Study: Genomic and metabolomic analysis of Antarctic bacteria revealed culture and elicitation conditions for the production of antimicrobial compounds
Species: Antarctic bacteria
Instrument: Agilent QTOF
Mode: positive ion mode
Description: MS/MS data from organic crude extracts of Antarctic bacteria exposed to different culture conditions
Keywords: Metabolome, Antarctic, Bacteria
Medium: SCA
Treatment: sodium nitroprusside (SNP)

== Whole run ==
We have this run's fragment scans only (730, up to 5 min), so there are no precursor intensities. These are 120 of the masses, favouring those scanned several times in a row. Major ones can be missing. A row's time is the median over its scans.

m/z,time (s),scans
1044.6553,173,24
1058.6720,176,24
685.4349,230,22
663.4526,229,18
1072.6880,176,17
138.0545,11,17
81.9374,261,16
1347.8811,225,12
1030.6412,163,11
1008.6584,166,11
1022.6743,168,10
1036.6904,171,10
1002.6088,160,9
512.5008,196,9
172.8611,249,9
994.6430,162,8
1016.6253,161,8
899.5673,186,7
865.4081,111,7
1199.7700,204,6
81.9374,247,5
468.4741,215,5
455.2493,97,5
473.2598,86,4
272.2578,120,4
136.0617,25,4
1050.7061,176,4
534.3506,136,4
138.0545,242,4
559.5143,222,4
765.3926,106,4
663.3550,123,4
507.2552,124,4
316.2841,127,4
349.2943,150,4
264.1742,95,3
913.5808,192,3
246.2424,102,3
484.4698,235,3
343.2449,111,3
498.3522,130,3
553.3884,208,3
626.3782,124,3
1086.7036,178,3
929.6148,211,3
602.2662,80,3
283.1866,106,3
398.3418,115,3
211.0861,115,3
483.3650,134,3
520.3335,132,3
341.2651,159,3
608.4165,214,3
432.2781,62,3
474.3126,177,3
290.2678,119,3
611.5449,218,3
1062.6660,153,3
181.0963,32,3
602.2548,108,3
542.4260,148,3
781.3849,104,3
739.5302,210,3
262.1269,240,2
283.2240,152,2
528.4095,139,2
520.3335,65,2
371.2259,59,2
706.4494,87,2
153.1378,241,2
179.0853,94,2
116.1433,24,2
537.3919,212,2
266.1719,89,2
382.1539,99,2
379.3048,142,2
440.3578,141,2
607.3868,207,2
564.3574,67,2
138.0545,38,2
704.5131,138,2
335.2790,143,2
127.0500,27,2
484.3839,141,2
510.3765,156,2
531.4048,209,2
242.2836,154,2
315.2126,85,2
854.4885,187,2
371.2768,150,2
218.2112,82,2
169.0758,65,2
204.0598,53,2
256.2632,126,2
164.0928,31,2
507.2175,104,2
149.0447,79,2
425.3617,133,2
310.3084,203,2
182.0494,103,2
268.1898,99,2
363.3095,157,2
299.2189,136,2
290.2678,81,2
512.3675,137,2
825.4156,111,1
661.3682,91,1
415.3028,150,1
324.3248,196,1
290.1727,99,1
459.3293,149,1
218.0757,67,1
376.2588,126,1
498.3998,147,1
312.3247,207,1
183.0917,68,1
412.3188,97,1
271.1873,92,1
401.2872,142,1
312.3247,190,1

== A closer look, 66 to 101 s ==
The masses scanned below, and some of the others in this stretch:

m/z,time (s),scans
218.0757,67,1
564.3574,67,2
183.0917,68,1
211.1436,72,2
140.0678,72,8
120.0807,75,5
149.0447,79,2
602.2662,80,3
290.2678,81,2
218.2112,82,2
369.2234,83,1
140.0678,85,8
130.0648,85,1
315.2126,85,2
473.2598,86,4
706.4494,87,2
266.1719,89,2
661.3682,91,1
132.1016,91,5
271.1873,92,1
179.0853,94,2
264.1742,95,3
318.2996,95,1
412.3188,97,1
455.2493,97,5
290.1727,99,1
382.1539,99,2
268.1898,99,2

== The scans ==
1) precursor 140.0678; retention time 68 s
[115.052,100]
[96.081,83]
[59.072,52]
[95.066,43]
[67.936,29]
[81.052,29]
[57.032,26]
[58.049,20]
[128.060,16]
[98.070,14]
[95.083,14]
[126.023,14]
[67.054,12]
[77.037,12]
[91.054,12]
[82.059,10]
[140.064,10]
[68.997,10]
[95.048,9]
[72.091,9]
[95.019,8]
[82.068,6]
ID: Tentative composition C5H11NNaO2+. A better scan would help confirm this. Some main peaks are unassigned, so the spectrum may be mixed.

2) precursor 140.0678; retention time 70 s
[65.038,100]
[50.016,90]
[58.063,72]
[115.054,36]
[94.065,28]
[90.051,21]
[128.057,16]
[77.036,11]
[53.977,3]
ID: Likely formula C5H11NO2 ([M+Na]+, ion C5H11NNaO2+). Another ion of the same compound would help confirm this.
Assigned peaks:
58.063 C3H8N+ loss of C2H3NaO2
65.038 C5H5+

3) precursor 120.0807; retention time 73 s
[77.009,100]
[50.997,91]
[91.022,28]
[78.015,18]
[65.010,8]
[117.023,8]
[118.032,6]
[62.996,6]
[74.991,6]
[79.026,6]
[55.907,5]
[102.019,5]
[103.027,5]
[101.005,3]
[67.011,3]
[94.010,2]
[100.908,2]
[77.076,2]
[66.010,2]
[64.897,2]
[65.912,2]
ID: Tentative composition C8H10N+. A better scan would help confirm this. Some main peaks are unassigned, so the spectrum may be mixed.

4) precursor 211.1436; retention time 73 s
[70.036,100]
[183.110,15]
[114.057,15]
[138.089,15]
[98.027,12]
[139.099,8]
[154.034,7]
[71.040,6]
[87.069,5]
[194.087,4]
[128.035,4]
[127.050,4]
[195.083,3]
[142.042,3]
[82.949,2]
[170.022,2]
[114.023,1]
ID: Tentative composition C11H19N2O2+. Some main peaks are unassigned, so the spectrum may be mixed.

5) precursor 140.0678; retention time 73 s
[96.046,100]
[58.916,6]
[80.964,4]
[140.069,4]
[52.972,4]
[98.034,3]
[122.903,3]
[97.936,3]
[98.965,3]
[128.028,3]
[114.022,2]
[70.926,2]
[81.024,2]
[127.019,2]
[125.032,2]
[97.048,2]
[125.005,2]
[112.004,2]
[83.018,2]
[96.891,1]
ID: The ion is C5H11NNaO2+. Another ion of the same compound would help confirm this.

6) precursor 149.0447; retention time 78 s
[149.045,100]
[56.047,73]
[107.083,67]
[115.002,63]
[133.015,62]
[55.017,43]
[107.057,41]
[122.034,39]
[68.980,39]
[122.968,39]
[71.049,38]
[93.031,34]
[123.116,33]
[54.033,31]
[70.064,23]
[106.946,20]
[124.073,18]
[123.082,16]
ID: Mass differences fit HCN to 122.034. Fragments with one fitting formula: 70.064 C4H8N+, 55.017 C3H3O+, 54.033 C3H4N+. Often a marker: 70.064 (proline immonium); isomers are possible.

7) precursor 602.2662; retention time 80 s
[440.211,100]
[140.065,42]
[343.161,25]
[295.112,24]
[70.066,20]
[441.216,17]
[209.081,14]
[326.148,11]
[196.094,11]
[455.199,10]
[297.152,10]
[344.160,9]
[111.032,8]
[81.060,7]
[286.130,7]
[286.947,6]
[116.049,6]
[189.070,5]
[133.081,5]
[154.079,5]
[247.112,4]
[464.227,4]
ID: Mass differences fit C6H10O5 to 440.211. Fragments with one fitting formula: 70.066 C4H8N+. Often a marker: 70.066 (proline immonium); isomers are possible.

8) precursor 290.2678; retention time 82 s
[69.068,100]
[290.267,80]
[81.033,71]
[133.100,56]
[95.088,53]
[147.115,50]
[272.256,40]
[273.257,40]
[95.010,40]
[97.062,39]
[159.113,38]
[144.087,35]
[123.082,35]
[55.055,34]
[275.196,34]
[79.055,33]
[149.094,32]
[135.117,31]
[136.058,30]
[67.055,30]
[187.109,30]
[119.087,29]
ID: Mass differences fit H2O to 272.256. Tentative formulas, best first: C16H36NO3+, score 0.65. The first would be C16H35NO3 as [M+H]+. Assuming C16H36NO3+: fragment formulas: 272.256 C16H34NO2+, 147.115 C11H15+, 135.117 C10H15+, 133.100 C10H13+, 119.087 C9H11+, 81.033 C5H5O+, 79.055 C6H7+, 69.068 C5H9+, 67.055 C5H7+, 55.055 C4H7+.

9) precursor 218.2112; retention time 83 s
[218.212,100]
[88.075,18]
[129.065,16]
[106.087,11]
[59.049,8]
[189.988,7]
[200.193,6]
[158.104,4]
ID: Tentative composition C12H28NO2+.
Assigned peaks:
59.049 C3H7O+ loss of C9H21NO
88.075 C4H10NO+ loss of C8H18O
106.087 C4H12NO2+ loss of C8H16
218.212 C12H28NO2+ (precursor)

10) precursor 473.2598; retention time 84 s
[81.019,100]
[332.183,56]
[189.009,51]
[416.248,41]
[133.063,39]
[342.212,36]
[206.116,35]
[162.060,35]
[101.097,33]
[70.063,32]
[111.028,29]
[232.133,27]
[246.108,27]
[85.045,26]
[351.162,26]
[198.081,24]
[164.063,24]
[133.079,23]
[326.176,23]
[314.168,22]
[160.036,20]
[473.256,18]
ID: Fragments with one fitting formula: 101.097 C6H13O+.

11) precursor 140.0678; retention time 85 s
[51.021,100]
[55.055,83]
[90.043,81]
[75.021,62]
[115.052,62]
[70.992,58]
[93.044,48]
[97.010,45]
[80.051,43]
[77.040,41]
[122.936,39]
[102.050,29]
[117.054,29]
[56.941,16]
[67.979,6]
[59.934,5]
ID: The ion is C5H11NNaO2+. A better scan would help confirm this.

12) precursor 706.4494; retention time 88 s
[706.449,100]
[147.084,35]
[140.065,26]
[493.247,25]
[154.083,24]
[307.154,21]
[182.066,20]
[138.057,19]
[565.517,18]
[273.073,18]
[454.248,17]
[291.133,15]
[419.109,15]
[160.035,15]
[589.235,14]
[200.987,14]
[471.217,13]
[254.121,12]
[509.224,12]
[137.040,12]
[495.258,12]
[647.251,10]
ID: Tentative composition C39H64NO10+. A better scan would help confirm this.

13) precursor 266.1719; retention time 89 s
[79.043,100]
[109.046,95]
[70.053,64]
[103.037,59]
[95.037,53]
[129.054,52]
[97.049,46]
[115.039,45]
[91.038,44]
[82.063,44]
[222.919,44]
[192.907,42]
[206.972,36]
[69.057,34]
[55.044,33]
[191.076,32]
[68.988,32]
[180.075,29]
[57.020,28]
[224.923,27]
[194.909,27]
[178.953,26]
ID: Tentative composition C15H24NO3+. A better scan would help confirm this. Some main peaks are unassigned, so the spectrum may be mixed.

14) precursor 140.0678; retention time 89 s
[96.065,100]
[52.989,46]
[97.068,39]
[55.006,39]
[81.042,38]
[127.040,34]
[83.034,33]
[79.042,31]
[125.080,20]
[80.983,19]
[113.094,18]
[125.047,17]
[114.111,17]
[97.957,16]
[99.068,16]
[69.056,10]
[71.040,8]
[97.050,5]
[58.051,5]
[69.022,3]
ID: The ion is C5H11NNaO2+. A better scan would help confirm this.

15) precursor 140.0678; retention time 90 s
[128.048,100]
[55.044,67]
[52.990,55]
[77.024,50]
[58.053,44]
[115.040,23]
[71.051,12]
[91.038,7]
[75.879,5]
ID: The ion is C5H11NNaO2+. A better scan would help confirm this. Some main peaks are unassigned, so the spectrum may be mixed.

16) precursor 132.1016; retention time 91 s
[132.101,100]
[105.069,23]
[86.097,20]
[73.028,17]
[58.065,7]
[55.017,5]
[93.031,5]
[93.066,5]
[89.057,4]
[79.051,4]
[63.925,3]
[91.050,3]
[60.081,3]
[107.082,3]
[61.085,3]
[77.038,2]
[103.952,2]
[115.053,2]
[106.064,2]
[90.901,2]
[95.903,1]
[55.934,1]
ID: Likely formula C6H13NO2 ([M+H]+, ion C6H14NO2+).

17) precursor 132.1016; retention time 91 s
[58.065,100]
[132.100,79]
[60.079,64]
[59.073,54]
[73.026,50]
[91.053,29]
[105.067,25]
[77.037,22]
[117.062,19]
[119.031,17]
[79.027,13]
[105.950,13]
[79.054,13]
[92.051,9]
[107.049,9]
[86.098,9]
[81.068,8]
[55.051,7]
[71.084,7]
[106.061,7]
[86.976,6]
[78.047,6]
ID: Fragments with one fitting formula: 71.084 C5H11+, 60.079 C3H10N+, 58.065 C3H8N+. Tentative formulas, best first: C6H14NO2+, score 0.32.

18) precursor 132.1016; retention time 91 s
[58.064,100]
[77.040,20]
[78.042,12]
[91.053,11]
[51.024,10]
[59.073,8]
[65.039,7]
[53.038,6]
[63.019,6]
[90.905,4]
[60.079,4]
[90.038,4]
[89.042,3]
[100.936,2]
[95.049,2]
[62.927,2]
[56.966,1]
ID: Likely formula C6H13NO2 ([M+H]+, ion C6H14NO2+). A better scan would help confirm this.
Assigned peaks:
51.024 C4H3+
53.038 C4H5+
58.064 C3H8N+ loss of C3H6O2
65.039 C5H5+

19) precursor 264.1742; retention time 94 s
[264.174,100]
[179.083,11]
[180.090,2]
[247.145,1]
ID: Tentative composition C19H22N+.
Assigned peaks:
179.083 C14H11+ loss of C5H11N
247.145 C19H19+ loss of NH3
264.174 C19H22N+ (precursor)

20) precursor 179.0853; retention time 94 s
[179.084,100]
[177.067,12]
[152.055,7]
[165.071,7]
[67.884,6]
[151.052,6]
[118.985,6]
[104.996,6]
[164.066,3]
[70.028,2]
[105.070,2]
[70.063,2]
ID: No confident match or formula.

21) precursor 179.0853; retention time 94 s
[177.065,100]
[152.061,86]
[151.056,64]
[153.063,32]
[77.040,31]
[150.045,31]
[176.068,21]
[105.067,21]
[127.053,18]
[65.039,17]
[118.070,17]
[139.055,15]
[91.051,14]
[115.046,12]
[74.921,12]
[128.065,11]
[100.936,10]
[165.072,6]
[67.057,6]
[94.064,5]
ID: The ion is C14H11+.

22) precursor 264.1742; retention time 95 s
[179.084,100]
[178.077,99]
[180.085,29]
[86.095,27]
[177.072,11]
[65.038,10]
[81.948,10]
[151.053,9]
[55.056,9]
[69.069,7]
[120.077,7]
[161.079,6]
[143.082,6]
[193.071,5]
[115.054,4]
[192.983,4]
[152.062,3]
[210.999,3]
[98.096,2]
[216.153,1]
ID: Tentative composition C19H22N+. A better scan would help confirm this.
Assigned peaks:
65.038 C5H5+ loss of C14H17N
69.069 C5H9+ loss of C14H13N
86.095 C5H12N+ loss of C14H10
115.054 C9H7+ loss of C10H15N
151.053 C12H7+ loss of C7H15N
179.084 C14H11+ loss of C5H11N
Possible structures for C19H21N [M+H]+ (probability):
demethylmaprotiline, NCCCC12CCC(c3ccccc31)c1ccccc12 0.23
none of these 0.77

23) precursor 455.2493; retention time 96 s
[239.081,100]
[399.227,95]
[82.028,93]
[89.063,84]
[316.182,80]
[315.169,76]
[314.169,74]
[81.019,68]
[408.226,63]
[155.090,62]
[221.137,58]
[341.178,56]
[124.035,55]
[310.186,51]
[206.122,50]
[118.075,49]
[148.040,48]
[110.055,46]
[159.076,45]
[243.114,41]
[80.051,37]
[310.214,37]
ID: Not annotated.

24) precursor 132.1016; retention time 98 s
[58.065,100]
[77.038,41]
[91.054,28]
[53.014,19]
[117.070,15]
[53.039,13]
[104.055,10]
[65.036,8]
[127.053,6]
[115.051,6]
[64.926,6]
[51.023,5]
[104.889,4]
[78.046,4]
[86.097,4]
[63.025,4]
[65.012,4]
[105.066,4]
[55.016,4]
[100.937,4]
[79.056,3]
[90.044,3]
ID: The ion is C6H14NO2+. A better scan would help confirm this.
Assigned peaks:
51.023 C4H3+
53.039 C4H5+
58.065 C3H8N+ loss of C3H6O2
86.097 C5H12N+ loss of CH2O2

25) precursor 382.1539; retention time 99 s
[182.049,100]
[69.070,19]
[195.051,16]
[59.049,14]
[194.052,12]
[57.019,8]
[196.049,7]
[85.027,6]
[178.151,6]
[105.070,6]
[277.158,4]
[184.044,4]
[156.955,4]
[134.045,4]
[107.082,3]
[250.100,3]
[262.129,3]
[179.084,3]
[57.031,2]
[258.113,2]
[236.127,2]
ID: Likely formula C16H23N5O4S ([M+H]+, ion C16H24N5O4S+). Likely class: Purine nucleosides.
Assigned peaks:
59.049 C3H7O+
69.070 C5H9+
105.070 C8H9+
184.044 C8H10NO2S+ loss of C8H14N4O2
195.051 C7H7N4O3+ loss of C9H17NOS
Possible structures for C16H23N5O4S [M+H]+ (probability):
CSc1nc(NCC=C(C)C)c2ncn(C3OC(CO)C(O)C3O)c2n1 0.44
C=C(C)CCOCC1OC(n2cnc3c(N)nc(SC)nc32)C(O)C1O 0.12
C=C(C)CCNc1nc(SC)nc2c1ncn2C1OC(CO)C(O)C1O 0.03
none of these 0.41

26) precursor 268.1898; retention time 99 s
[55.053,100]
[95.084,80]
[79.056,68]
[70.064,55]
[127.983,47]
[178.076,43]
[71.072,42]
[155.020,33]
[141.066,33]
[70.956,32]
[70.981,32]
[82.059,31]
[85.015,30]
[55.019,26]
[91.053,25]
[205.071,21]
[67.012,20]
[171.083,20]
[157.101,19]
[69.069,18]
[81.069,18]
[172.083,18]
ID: Likely formula C15H25NO3 ([M+H]+, ion C15H26NO3+). Some main peaks are unassigned, so the spectrum may be mixed.

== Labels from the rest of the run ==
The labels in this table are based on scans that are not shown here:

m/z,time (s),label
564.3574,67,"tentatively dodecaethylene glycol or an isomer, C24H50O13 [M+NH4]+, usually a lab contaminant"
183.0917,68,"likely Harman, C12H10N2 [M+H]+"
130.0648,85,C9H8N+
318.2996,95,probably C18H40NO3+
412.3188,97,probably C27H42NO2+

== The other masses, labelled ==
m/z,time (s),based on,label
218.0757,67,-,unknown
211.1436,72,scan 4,tentatively C11H19N2O2+ (the spectrum may be mixed)
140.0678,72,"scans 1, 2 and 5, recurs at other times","probably C5H11NO2 [M+Na]+ (perhaps background, or a peak's tail)"
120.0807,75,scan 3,tentatively C8H10N+ (the spectrum may be mixed)
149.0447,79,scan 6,unknown
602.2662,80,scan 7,unknown
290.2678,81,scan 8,unknown
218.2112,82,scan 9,tentatively C12H28NO2+
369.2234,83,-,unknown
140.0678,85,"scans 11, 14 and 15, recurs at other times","probably C5H11NNaO2+ (perhaps background, or a peak's tail)"
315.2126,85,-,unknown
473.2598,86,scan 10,unknown
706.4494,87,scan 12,tentatively C39H64NO10+
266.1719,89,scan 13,tentatively C15H24NO3+ (the spectrum may be mixed)
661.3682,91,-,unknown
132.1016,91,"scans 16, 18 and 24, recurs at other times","probably C6H13NO2 [M+H]+ (perhaps background, or a peak's tail)"
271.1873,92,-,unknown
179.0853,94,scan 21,probably C14H11+
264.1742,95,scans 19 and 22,tentatively C19H22N+
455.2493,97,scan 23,unknown
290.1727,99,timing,probably [M+Na]+ of the molecule that gives 268.1898 (C15H25NO3)
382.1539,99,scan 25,probably C16H23N5O4S [M+H]+
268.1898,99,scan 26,probably C15H25NO3 [M+H]+ (the spectrum may be mixed)

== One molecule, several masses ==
- At 99 s, 2 masses probably come from one molecule, C15H25NO3: 268.1898 [M+H]+ and 290.1727 [M+Na]+.